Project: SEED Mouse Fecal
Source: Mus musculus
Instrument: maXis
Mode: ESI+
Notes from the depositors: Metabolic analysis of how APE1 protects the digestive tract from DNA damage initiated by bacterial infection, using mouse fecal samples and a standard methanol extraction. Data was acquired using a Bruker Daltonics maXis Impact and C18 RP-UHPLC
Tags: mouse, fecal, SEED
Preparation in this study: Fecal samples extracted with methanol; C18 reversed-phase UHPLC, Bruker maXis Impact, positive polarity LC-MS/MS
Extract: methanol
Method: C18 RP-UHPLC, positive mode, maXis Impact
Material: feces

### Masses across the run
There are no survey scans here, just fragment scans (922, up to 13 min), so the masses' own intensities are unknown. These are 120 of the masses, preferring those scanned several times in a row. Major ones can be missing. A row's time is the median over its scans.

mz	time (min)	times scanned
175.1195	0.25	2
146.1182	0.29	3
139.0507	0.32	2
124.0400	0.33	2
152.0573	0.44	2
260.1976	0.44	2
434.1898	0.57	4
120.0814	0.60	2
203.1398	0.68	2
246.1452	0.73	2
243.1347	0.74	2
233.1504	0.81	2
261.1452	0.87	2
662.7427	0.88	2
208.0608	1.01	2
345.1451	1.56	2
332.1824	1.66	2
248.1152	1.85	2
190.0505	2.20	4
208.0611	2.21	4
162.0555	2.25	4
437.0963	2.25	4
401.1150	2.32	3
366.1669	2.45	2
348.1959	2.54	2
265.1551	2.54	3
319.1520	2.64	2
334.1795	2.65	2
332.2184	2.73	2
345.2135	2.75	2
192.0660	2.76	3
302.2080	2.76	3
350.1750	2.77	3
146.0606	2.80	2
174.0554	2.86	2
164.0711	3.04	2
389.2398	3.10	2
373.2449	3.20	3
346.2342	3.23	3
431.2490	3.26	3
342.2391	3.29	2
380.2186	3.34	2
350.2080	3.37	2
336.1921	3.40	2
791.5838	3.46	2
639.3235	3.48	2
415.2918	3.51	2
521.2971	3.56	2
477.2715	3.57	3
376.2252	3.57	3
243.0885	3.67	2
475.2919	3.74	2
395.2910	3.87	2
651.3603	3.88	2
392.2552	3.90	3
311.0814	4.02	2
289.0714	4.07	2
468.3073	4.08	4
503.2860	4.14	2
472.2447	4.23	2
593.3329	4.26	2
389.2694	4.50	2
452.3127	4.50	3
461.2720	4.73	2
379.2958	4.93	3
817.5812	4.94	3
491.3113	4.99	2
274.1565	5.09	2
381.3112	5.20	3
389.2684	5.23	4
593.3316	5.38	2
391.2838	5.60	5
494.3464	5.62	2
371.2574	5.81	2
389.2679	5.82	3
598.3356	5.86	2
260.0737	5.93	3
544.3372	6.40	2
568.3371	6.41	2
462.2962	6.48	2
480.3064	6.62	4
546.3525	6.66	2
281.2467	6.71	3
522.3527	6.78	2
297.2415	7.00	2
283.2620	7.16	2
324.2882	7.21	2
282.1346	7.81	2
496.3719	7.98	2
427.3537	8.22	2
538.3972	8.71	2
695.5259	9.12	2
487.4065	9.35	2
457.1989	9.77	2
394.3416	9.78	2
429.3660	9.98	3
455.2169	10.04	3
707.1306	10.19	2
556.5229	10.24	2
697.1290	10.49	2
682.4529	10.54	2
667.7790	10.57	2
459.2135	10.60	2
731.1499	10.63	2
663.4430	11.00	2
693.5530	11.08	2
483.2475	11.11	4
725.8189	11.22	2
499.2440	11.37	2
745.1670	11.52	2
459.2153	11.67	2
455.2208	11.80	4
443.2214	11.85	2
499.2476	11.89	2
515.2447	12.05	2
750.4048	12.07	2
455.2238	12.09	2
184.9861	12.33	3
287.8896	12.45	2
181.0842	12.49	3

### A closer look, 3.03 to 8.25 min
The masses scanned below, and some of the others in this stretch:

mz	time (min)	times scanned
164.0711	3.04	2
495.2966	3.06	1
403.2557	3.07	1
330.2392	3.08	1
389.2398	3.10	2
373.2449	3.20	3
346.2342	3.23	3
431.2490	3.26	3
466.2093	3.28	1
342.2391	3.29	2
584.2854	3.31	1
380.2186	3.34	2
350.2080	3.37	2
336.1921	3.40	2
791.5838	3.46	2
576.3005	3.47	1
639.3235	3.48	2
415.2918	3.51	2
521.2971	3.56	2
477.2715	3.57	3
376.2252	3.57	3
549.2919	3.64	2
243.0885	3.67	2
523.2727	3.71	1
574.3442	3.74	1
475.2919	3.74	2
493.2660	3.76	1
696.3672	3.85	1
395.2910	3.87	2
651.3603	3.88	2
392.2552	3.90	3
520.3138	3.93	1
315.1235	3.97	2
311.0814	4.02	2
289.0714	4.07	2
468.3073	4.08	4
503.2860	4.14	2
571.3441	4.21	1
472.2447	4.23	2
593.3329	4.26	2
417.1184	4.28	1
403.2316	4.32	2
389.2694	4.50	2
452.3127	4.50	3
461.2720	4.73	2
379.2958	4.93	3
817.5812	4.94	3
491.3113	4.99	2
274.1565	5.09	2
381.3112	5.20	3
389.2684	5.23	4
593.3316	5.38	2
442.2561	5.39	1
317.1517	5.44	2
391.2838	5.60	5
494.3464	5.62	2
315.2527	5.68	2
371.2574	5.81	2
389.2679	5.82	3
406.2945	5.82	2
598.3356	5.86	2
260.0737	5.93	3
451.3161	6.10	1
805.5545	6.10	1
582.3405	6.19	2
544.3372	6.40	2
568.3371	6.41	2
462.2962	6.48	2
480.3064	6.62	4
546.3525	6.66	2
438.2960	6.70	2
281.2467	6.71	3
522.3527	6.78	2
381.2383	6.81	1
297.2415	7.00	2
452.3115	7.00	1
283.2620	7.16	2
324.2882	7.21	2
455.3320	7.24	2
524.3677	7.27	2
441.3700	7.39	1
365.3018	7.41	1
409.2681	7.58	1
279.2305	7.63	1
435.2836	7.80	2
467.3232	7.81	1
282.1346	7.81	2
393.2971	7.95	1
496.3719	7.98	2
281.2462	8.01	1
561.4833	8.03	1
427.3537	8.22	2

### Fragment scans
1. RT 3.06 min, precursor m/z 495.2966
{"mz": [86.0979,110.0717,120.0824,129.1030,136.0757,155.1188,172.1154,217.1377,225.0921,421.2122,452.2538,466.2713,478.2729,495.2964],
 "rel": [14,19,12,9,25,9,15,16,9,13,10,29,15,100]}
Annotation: Best ion formula, uncertain: C28H39N4O4+. Confidence 0.55.
Fragment ions:
495.2964: C28H39N4O4+ precursor
478.2729: C28H36N3O4+ (loss of NH3)
466.2713: C27H36N3O4+ (loss of CH3N)
452.2538: C26H34N3O4+ (loss of C2H5N)
421.2122: C25H29N2O4+ (loss of C3H10N2)
225.0921: C15H13O2+
155.1188: C8H15N2O+
136.0757: C8H10NO+
129.1030: C6H13N2O+
120.0824: C8H10N+
110.0717: C5H8N3+
86.0979: C5H12N+
Candidates for C28H38N4O4 [M+H]+, with the chance of each:
15% O=C1CC2NCCCNCCCCN(CCCN1)C(=O)CCc1ccc(O)c(c1)Oc1ccc2cc1 (in silico)
85% something else

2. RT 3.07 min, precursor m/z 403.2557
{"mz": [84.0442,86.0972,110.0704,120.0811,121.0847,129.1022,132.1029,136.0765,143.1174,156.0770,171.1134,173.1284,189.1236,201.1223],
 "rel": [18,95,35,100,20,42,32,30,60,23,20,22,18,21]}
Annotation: Ion C18H35N4O6+, likely [M+H]+ of C18H34N4O6; structure open. Confidence 0.72.
Fragment ions:
201.1223: C9H17N2O3+
189.1236: C8H17N2O3+
173.1284: C8H17N2O2+
171.1134: C8H15N2O2+
156.0770: C6H10N3O2+
143.1174: C7H15N2O+
136.0765: C8H10NO+
132.1029: C6H14NO2+
129.1022: C6H13N2O+
120.0811: C8H10N+
110.0704: C5H8N3+
86.0972: C5H12N+
84.0442: C4H6NO+

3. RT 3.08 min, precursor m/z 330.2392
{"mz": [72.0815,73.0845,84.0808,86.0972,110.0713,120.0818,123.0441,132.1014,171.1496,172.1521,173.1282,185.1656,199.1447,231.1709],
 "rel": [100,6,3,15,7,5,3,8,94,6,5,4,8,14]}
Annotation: Ion C16H32N3O4+, likely [M+H]+ of C16H31N3O4; structure open. Confidence 0.96.
Fragment ions:
231.1709: C11H23N2O3+ (loss of C5H9NO)
199.1447: C10H19N2O2+
185.1656: C10H21N2O+
173.1282: C8H17N2O2+
171.1496: C9H19N2O+
132.1014: C6H14NO2+
120.0818: C8H10N+
110.0713: C5H8N3+
86.0972: C5H12N+
72.0815: C4H10N+
Candidates for C16H31N3O4 [M+H]+, with the chance of each:
29% Val-Val-Leu, CC(C)CC(NC(=O)C(NC(=O)C(N)C(C)C)C(C)C)C(=O)O
18% Val-Val-Ile, CCC(C)C(NC(=O)C(NC(=O)C(N)C(C)C)C(C)C)C(=O)O
53% something else

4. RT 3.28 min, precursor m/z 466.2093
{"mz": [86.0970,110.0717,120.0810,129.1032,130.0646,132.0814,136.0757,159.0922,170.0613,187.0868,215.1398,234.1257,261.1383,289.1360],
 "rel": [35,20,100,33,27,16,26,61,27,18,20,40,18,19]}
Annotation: By mass alone: 86.0970 C5H12N+.

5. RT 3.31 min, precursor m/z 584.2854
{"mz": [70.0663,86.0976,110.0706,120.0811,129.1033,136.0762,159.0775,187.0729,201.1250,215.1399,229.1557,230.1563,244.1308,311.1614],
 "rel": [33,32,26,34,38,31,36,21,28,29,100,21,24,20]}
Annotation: By mass alone: 86.0976 C5H12N+, 70.0663 C4H8N+.

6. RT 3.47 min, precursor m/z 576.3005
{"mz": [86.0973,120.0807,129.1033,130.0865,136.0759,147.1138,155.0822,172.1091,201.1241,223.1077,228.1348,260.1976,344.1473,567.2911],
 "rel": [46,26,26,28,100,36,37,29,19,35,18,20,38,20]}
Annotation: By mass alone: 86.0973 C5H12N+.

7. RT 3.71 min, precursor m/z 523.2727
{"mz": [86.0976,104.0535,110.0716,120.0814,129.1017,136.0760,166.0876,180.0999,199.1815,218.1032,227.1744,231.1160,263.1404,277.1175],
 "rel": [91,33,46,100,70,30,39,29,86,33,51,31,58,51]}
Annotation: By mass alone: 86.0976 C5H12N+.

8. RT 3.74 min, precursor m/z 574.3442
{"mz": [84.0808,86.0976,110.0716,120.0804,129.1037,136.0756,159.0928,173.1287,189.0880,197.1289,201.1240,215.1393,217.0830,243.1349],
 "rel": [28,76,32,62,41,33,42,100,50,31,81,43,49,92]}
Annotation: Ion C26H48N5O9+, likely [M+H]+ of C26H47N5O9; structure open. A better scan would help confirm this. Confidence 0.90.
Fragment ions:
243.1349: C11H19N2O4+
217.0830: C8H13N2O5+
215.1393: C10H19N2O3+
201.1240: C9H17N2O3+
197.1289: C10H17N2O2+
189.0880: C7H13N2O4+
173.1287: C8H17N2O2+
159.0928: C10H11N2+
136.0756: C8H10NO+
129.1037: C6H13N2O+
120.0804: C8H10N+
110.0716: C5H8N3+
86.0976: C5H12N+
84.0808: C5H10N+

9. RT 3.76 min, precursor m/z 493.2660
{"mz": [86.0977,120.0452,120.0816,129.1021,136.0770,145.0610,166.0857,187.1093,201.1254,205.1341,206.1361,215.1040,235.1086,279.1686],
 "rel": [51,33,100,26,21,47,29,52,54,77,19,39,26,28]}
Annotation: By mass alone: 86.0977 C5H12N+.

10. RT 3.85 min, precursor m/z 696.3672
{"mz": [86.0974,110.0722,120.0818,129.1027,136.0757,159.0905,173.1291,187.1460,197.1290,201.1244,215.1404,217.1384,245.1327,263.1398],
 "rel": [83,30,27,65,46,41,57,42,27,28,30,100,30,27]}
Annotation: By mass alone: 86.0974 C5H12N+.

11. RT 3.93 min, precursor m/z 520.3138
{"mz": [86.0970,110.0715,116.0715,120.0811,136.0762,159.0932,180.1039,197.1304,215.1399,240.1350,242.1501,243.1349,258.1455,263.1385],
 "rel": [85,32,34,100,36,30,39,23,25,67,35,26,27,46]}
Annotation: Best ion formula, uncertain: C26H42N5O6+. This ion alone may not settle the call. Confidence 0.65.
Fragment ions:
258.1455: C11H20N3O4+
243.1349: C11H19N2O4+
242.1501: C11H20N3O3+
240.1350: C11H18N3O3+
215.1399: C10H19N2O3+
197.1304: C10H17N2O2+
180.1039: C10H14NO2+
159.0932: C10H11N2+
136.0762: C8H10NO+
120.0811: C8H10N+
116.0715: C5H10NO2+
110.0715: C5H8N3+
86.0970: C5H12N+

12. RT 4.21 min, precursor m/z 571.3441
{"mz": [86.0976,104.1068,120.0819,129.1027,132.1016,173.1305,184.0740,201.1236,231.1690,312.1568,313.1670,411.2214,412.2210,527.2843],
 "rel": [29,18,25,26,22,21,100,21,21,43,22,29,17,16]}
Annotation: By mass alone: 104.1068 C5H14NO+, 86.0976 C5H12N+.

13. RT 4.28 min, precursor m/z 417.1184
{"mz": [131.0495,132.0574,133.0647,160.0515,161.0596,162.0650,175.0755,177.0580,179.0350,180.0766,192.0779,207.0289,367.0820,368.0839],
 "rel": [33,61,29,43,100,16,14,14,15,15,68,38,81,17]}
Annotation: [M+H]+ of C21H20O9; a weak lead is Cleomiscosin C, COc1cc(C2Oc3c(OC)cc4ccc(=O)oc4c3OC2CO)cc(OC)c1O or something close to it. Confidence 0.52.
Fragment ions:
367.0820: C20H15O7+
207.0289: C10H7O5+
179.0350: C9H7O4+
175.0755: C11H11O2+
161.0596: C10H9O2+
133.0647: C9H9O+
131.0495: C9H7O+
Candidates for C21H20O9 [M+H]+, with the chance of each:
43% Cleomiscosin C, COc1cc(C2Oc3c(OC)cc4ccc(=O)oc4c3OC2CO)cc(OC)c1O
20% Clemiscosin D, COc1cc(C2Oc3c(c(OC)cc4ccc(=O)oc34)OC2CO)cc(OC)c1O
3% COc1cc2ccc(=O)oc2c2c1OC(CO)C(c1ccc(O)c(OC)c1OC)O2
34% something else

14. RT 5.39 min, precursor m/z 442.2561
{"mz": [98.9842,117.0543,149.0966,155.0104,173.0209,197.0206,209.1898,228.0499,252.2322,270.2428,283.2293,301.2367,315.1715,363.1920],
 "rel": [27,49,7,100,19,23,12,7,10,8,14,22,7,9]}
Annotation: Losses from the precursor: C2H8NO4P to 301.2367. By mass alone: 117.0543 C5H9O3+. Ranked ion formulas (unconfirmed): C19H41NO8P+, score 0.31.

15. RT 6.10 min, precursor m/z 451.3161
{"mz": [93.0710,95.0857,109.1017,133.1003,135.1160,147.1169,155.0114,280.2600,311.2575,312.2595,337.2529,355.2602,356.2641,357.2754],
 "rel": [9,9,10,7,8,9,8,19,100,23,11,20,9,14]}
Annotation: By mass alone: 93.0710 C7H9+. Ranked ion formulas (unconfirmed): C25H43N2O5+, score 0.41.

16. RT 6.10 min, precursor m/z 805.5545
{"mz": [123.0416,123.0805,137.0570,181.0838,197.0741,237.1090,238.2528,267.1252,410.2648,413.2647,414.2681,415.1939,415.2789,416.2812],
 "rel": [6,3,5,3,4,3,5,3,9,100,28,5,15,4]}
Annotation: Best ion formula, uncertain: C48H78NaO8+. This ion alone may not settle the call. Confidence 0.66.
Fragment ions:
415.2789: C24H40NaO4+
415.1939: C27H27O4+
137.0570: C6H10NaO2+
123.0416: C5H8NaO2+

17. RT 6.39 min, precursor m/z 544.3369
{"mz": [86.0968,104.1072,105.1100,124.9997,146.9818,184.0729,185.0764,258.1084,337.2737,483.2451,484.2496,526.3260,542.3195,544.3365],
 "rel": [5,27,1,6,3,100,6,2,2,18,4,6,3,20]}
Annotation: Likely the lipid LPC 20:4 (C28H50NO7P, [M+H]+). Confidence 0.73.
Fragment ions:
544.3365: C28H51NO7P+ precursor
526.3260: C28H49NO6P+ (loss of H2O)
184.0729: C5H15NO4P+
124.9997: C2H6O4P+
104.1072: C5H14NO+
86.0968: C5H12N+

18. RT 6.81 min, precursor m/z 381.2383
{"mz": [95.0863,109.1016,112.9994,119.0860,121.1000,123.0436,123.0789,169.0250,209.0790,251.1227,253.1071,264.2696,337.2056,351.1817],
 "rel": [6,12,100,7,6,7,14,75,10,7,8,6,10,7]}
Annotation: By mass alone: 95.0863 C7H11+. Ranked ion formulas (unconfirmed): C20H33N2O5+, score 0.23.

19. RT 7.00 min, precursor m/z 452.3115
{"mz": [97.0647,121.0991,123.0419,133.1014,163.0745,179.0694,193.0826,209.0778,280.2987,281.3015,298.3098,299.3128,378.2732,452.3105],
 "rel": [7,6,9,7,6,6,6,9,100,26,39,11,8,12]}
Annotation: Ranked ion formulas (unconfirmed): C24H42N3O5+, score 0.09.

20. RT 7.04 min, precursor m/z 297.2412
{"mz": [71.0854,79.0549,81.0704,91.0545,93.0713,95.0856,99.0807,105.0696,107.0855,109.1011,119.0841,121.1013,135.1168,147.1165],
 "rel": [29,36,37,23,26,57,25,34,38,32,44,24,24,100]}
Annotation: Ion C18H33O3+, likely [M+H]+ of C18H32O3; structure open. Confidence 0.79.
Fragment ions:
147.1165: C11H15+
135.1168: C10H15+
121.1013: C9H13+
119.0841: C9H11+
109.1011: C8H13+
107.0855: C8H11+
105.0696: C8H9+
99.0807: C6H11O+
95.0856: C7H11+
93.0713: C7H9+
91.0545: C7H7+
81.0704: C6H9+
79.0549: C6H7+
71.0854: C5H11+

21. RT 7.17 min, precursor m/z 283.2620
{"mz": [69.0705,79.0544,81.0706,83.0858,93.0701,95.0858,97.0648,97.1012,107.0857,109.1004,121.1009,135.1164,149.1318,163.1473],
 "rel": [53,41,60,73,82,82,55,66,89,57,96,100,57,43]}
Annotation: Ion C18H35O2+, likely [M+H]+ of C18H34O2; structure open. Confidence 0.86.
Fragment ions:
149.1318: C11H17+
135.1164: C10H15+
121.1009: C9H13+
109.1004: C8H13+
107.0857: C8H11+
97.1012: C7H13+
97.0648: C6H9O+
95.0858: C7H11+
93.0701: C7H9+
83.0858: C6H11+
81.0706: C6H9+
79.0544: C6H7+
69.0705: C5H9+

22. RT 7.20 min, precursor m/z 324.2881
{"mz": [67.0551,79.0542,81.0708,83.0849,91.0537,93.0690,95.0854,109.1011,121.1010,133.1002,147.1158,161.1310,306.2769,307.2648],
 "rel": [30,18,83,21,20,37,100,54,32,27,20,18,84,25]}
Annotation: Ion formula C20H38NO2+; adduct and structure open. Confidence 1.00.
Fragment ions:
307.2648: C20H35O2+ (loss of NH3)
306.2769: C20H36NO+ (loss of H2O)
161.1310: C12H17+
147.1158: C11H15+
133.1002: C10H13+
121.1010: C9H13+
109.1011: C8H13+
95.0854: C7H11+
93.0690: C7H9+
91.0537: C7H7+
83.0849: C6H11+
81.0708: C6H9+
79.0542: C6H7+
67.0551: C5H7+

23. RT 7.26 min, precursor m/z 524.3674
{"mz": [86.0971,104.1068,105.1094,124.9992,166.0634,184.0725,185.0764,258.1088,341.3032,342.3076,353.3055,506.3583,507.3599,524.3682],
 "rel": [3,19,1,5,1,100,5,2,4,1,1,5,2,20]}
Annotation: Level 3: LPC 18:0 | C26H54NO7P | [M+H]+.
Fragment ions:
524.3682: C26H55NO7P+ precursor
506.3583: C26H53NO6P+ (loss of H2O)
341.3032: C21H41O3+
184.0725: C5H15NO4P+
124.9992: C2H6O4P+
104.1068: C5H14NO+

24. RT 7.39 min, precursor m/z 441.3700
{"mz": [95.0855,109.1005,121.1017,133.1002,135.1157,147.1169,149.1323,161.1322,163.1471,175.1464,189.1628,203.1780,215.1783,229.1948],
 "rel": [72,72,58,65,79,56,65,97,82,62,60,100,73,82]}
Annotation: Putatively Soyaspongenol C (C30H48O2, [M+H]+): C12CC(C)(C)C=CC1(C)CCC1(C)C2=CCC2C3(C)CCC(O)C(C)(CO)C3CCC21C.
Fragment ions:
229.1948: C17H25+
215.1783: C16H23+
203.1780: C15H23+
189.1628: C14H21+
175.1464: C13H19+
163.1471: C12H19+
161.1322: C12H17+
149.1323: C11H17+
147.1169: C11H15+
135.1157: C10H15+
133.1002: C10H13+
121.1017: C9H13+
109.1005: C8H13+
95.0855: C7H11+

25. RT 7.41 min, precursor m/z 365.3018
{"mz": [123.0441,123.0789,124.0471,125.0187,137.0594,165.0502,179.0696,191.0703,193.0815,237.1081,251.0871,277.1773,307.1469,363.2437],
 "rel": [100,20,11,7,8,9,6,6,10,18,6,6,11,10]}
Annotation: Best ion formula, uncertain: C23H41O3+. A better scan would help confirm this. Confidence 0.84.
Fragment ions:
137.0594: C8H9O2+
123.0789: C8H11O+
123.0441: C7H7O2+

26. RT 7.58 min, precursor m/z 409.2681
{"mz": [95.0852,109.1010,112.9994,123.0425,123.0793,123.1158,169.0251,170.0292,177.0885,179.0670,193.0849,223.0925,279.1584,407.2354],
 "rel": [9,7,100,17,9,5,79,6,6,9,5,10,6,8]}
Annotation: Ranked ion formulas (unconfirmed): C22H37N2O5+, score 0.30.

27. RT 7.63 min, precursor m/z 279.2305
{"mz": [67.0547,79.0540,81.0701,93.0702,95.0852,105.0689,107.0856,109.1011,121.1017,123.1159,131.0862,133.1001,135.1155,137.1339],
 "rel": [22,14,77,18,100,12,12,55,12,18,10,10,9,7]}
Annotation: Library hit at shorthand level: FA 18:3 | C18H30O2 | [M+H]+.
Fragment ions:
137.1339: C10H17+
135.1155: C10H15+
133.1001: C10H13+
131.0862: C10H11+
123.1159: C9H15+
121.1017: C9H13+
109.1011: C8H13+
107.0856: C8H11+
105.0689: C8H9+
95.0852: C7H11+
93.0702: C7H9+
81.0701: C6H9+
79.0540: C6H7+
67.0547: C5H7+

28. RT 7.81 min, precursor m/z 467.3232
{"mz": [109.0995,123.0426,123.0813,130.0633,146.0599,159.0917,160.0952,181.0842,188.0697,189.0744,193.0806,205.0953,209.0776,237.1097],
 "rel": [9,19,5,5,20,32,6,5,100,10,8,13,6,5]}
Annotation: [M+H]+ of C29H42N2O3. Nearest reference: FA 18:2 amide of tryptophan; the fit is partial.
Fragment ions:
205.0953: C11H13N2O2+
188.0697: C11H10NO2+
159.0917: C10H11N2+
146.0599: C9H8NO+

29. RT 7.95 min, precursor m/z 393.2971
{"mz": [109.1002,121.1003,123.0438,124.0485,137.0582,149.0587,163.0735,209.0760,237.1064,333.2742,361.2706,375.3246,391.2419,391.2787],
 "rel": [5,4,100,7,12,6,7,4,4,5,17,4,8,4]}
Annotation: Losses from the precursor: CH4O to 361.2706. Ranked ion formulas (unconfirmed): C22H42NaO4+, score 0.08.

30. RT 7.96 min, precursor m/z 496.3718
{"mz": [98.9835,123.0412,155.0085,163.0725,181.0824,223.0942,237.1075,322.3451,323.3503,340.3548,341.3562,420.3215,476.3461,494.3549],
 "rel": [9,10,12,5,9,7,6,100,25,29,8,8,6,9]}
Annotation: Likely the lipid LPE O-20:1 (C25H52NO6P, [M+H]+). What was isolated is the M+2 isotope of that ion. Confidence 0.71.

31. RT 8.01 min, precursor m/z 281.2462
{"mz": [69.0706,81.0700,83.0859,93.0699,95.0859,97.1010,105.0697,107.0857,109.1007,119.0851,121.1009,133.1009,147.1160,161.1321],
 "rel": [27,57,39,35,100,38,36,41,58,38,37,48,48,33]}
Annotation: Ion formula C18H33O2+; adduct and structure open. Confidence 1.00. Class: Fatty Acyls.
Fragment ions:
147.1160: C11H15+
133.1009: C10H13+
121.1009: C9H13+
119.0851: C9H11+
109.1007: C8H13+
107.0857: C8H11+
105.0697: C8H9+
97.1010: C7H13+
95.0859: C7H11+
93.0699: C7H9+
83.0859: C6H11+
81.0700: C6H9+
69.0706: C5H9+

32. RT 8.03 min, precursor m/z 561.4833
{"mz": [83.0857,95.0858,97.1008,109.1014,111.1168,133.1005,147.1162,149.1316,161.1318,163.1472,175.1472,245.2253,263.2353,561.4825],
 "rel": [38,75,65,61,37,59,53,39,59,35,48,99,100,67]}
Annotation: Ion formula C36H65O4+; adduct and structure open. Confidence 1.00.
Fragment ions:
561.4825: C36H65O4+ precursor
263.2353: C18H31O+
245.2253: C18H29+
175.1472: C13H19+
163.1472: C12H19+
161.1318: C12H17+
149.1316: C11H17+
147.1162: C11H15+
133.1005: C10H13+
111.1168: C8H15+
109.1014: C8H13+
97.1008: C7H13+
95.0858: C7H11+
83.0857: C6H11+

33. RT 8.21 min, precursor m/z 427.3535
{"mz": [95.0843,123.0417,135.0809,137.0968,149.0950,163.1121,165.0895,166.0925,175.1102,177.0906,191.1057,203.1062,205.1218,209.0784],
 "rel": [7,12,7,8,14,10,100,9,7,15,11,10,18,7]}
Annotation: Ion formula C29H47O2+; adduct and structure open. Confidence 0.94. Class: Prenol lipids.
Fragment ions:
205.1218: C13H17O2+
203.1062: C13H15O2+
191.1057: C12H15O2+
177.0906: C11H13O2+
175.1102: C12H15O+
165.0895: C10H13O2+
163.1121: C11H15O+
149.0950: C10H13O+
137.0968: C9H13O+
135.0809: C9H11O+
95.0843: C7H11+
Candidates for C29H46O2 [M+H]+, with the chance of each:
48% CC(C)=CCCC(C)=CCCC(C)CCCC1(C)CCc2c(C)c(O)c(C)c(C)c2O1
52% something else

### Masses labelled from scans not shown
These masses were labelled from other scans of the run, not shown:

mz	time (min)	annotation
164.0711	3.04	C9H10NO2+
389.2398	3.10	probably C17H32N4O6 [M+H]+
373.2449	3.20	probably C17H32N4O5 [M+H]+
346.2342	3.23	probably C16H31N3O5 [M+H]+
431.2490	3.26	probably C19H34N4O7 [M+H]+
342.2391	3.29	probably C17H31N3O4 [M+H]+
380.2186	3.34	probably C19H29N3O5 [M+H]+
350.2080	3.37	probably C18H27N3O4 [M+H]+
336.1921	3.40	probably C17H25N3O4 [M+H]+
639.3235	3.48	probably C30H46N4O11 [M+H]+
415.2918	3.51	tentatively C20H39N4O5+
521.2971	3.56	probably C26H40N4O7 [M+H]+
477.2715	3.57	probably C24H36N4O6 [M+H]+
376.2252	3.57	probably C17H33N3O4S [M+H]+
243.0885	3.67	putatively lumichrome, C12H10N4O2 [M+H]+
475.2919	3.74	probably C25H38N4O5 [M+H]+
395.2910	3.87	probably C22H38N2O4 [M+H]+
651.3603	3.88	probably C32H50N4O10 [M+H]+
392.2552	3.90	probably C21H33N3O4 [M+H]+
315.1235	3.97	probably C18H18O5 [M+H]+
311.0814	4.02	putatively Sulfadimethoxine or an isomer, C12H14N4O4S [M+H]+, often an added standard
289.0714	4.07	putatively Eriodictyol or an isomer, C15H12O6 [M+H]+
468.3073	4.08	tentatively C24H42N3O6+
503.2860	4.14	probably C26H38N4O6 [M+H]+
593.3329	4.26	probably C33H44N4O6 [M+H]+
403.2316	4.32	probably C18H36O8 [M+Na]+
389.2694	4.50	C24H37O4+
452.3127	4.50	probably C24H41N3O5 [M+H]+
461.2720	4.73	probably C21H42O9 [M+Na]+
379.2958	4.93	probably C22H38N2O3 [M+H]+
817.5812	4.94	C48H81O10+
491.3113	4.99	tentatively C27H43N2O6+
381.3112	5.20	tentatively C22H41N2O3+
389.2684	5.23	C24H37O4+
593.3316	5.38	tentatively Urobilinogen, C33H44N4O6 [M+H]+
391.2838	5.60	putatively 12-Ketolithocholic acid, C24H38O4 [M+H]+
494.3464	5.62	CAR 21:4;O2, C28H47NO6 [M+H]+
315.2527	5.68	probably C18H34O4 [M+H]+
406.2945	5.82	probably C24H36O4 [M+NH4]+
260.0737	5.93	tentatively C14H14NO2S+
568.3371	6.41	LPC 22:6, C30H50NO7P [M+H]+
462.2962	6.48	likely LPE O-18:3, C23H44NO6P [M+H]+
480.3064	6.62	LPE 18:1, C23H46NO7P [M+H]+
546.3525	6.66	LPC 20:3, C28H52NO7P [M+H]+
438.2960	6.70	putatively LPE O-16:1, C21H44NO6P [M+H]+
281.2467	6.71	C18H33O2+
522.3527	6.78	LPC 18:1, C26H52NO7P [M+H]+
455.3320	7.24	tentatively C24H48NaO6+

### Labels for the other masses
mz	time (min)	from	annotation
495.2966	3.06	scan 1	tentatively C28H39N4O4+
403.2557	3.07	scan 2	probably C18H34N4O6 [M+H]+
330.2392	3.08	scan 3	probably C16H31N3O4 [M+H]+
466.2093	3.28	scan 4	no label
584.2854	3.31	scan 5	no label
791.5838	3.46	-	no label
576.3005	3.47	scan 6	no label
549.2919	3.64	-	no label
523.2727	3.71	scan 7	no label
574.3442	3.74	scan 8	probably C26H47N5O9 [M+H]+
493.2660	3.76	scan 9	no label
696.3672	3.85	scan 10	no label
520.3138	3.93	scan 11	tentatively C26H42N5O6+
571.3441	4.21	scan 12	no label
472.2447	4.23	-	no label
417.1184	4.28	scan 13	tentatively Cleomiscosin C or an isomer, C21H20O9 [M+H]+
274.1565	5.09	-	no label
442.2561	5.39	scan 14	no label
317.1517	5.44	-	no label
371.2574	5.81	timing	probably [M+H-H2O]+ of the molecule that gives 406.2945 (C24H36O4)
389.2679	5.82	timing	probably [M+H]+ of the molecule that gives 406.2945 (C24H36O4)
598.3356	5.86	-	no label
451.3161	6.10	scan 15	no label
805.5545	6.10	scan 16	tentatively C48H78NaO8+
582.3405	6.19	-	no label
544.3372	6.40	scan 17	likely LPC 20:4, C28H50NO7P [M+H]+
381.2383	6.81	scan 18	no label
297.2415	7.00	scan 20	probably C18H32O3 [M+H]+
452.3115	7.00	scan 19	no label
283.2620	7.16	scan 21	probably C18H34O2 [M+H]+
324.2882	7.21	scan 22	C20H38NO2+
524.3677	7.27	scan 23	LPC 18:0, C26H54NO7P [M+H]+
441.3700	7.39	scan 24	putatively Soyaspongenol C, C30H48O2 [M+H]+
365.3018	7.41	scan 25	tentatively C23H41O3+
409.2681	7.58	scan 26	no label
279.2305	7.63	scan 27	putatively FA 18:3, C18H30O2 [M+H]+
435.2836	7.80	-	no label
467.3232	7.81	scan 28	tentatively FA 18:2 amide of tryptophan or an isomer, C29H42N2O3 [M+H]+
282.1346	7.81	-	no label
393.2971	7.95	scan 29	no label
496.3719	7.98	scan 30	perhaps an isotope peak of C25H53NO6P+
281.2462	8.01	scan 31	C18H33O2+
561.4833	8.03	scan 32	C36H65O4+
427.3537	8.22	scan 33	C29H47O2+

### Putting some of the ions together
- At 5.82 min, 3 masses probably come from one molecule, C24H36O4: 406.2945 [M+NH4]+, 389.2679 [M+H]+ and 371.2574 [M+H-H2O]+.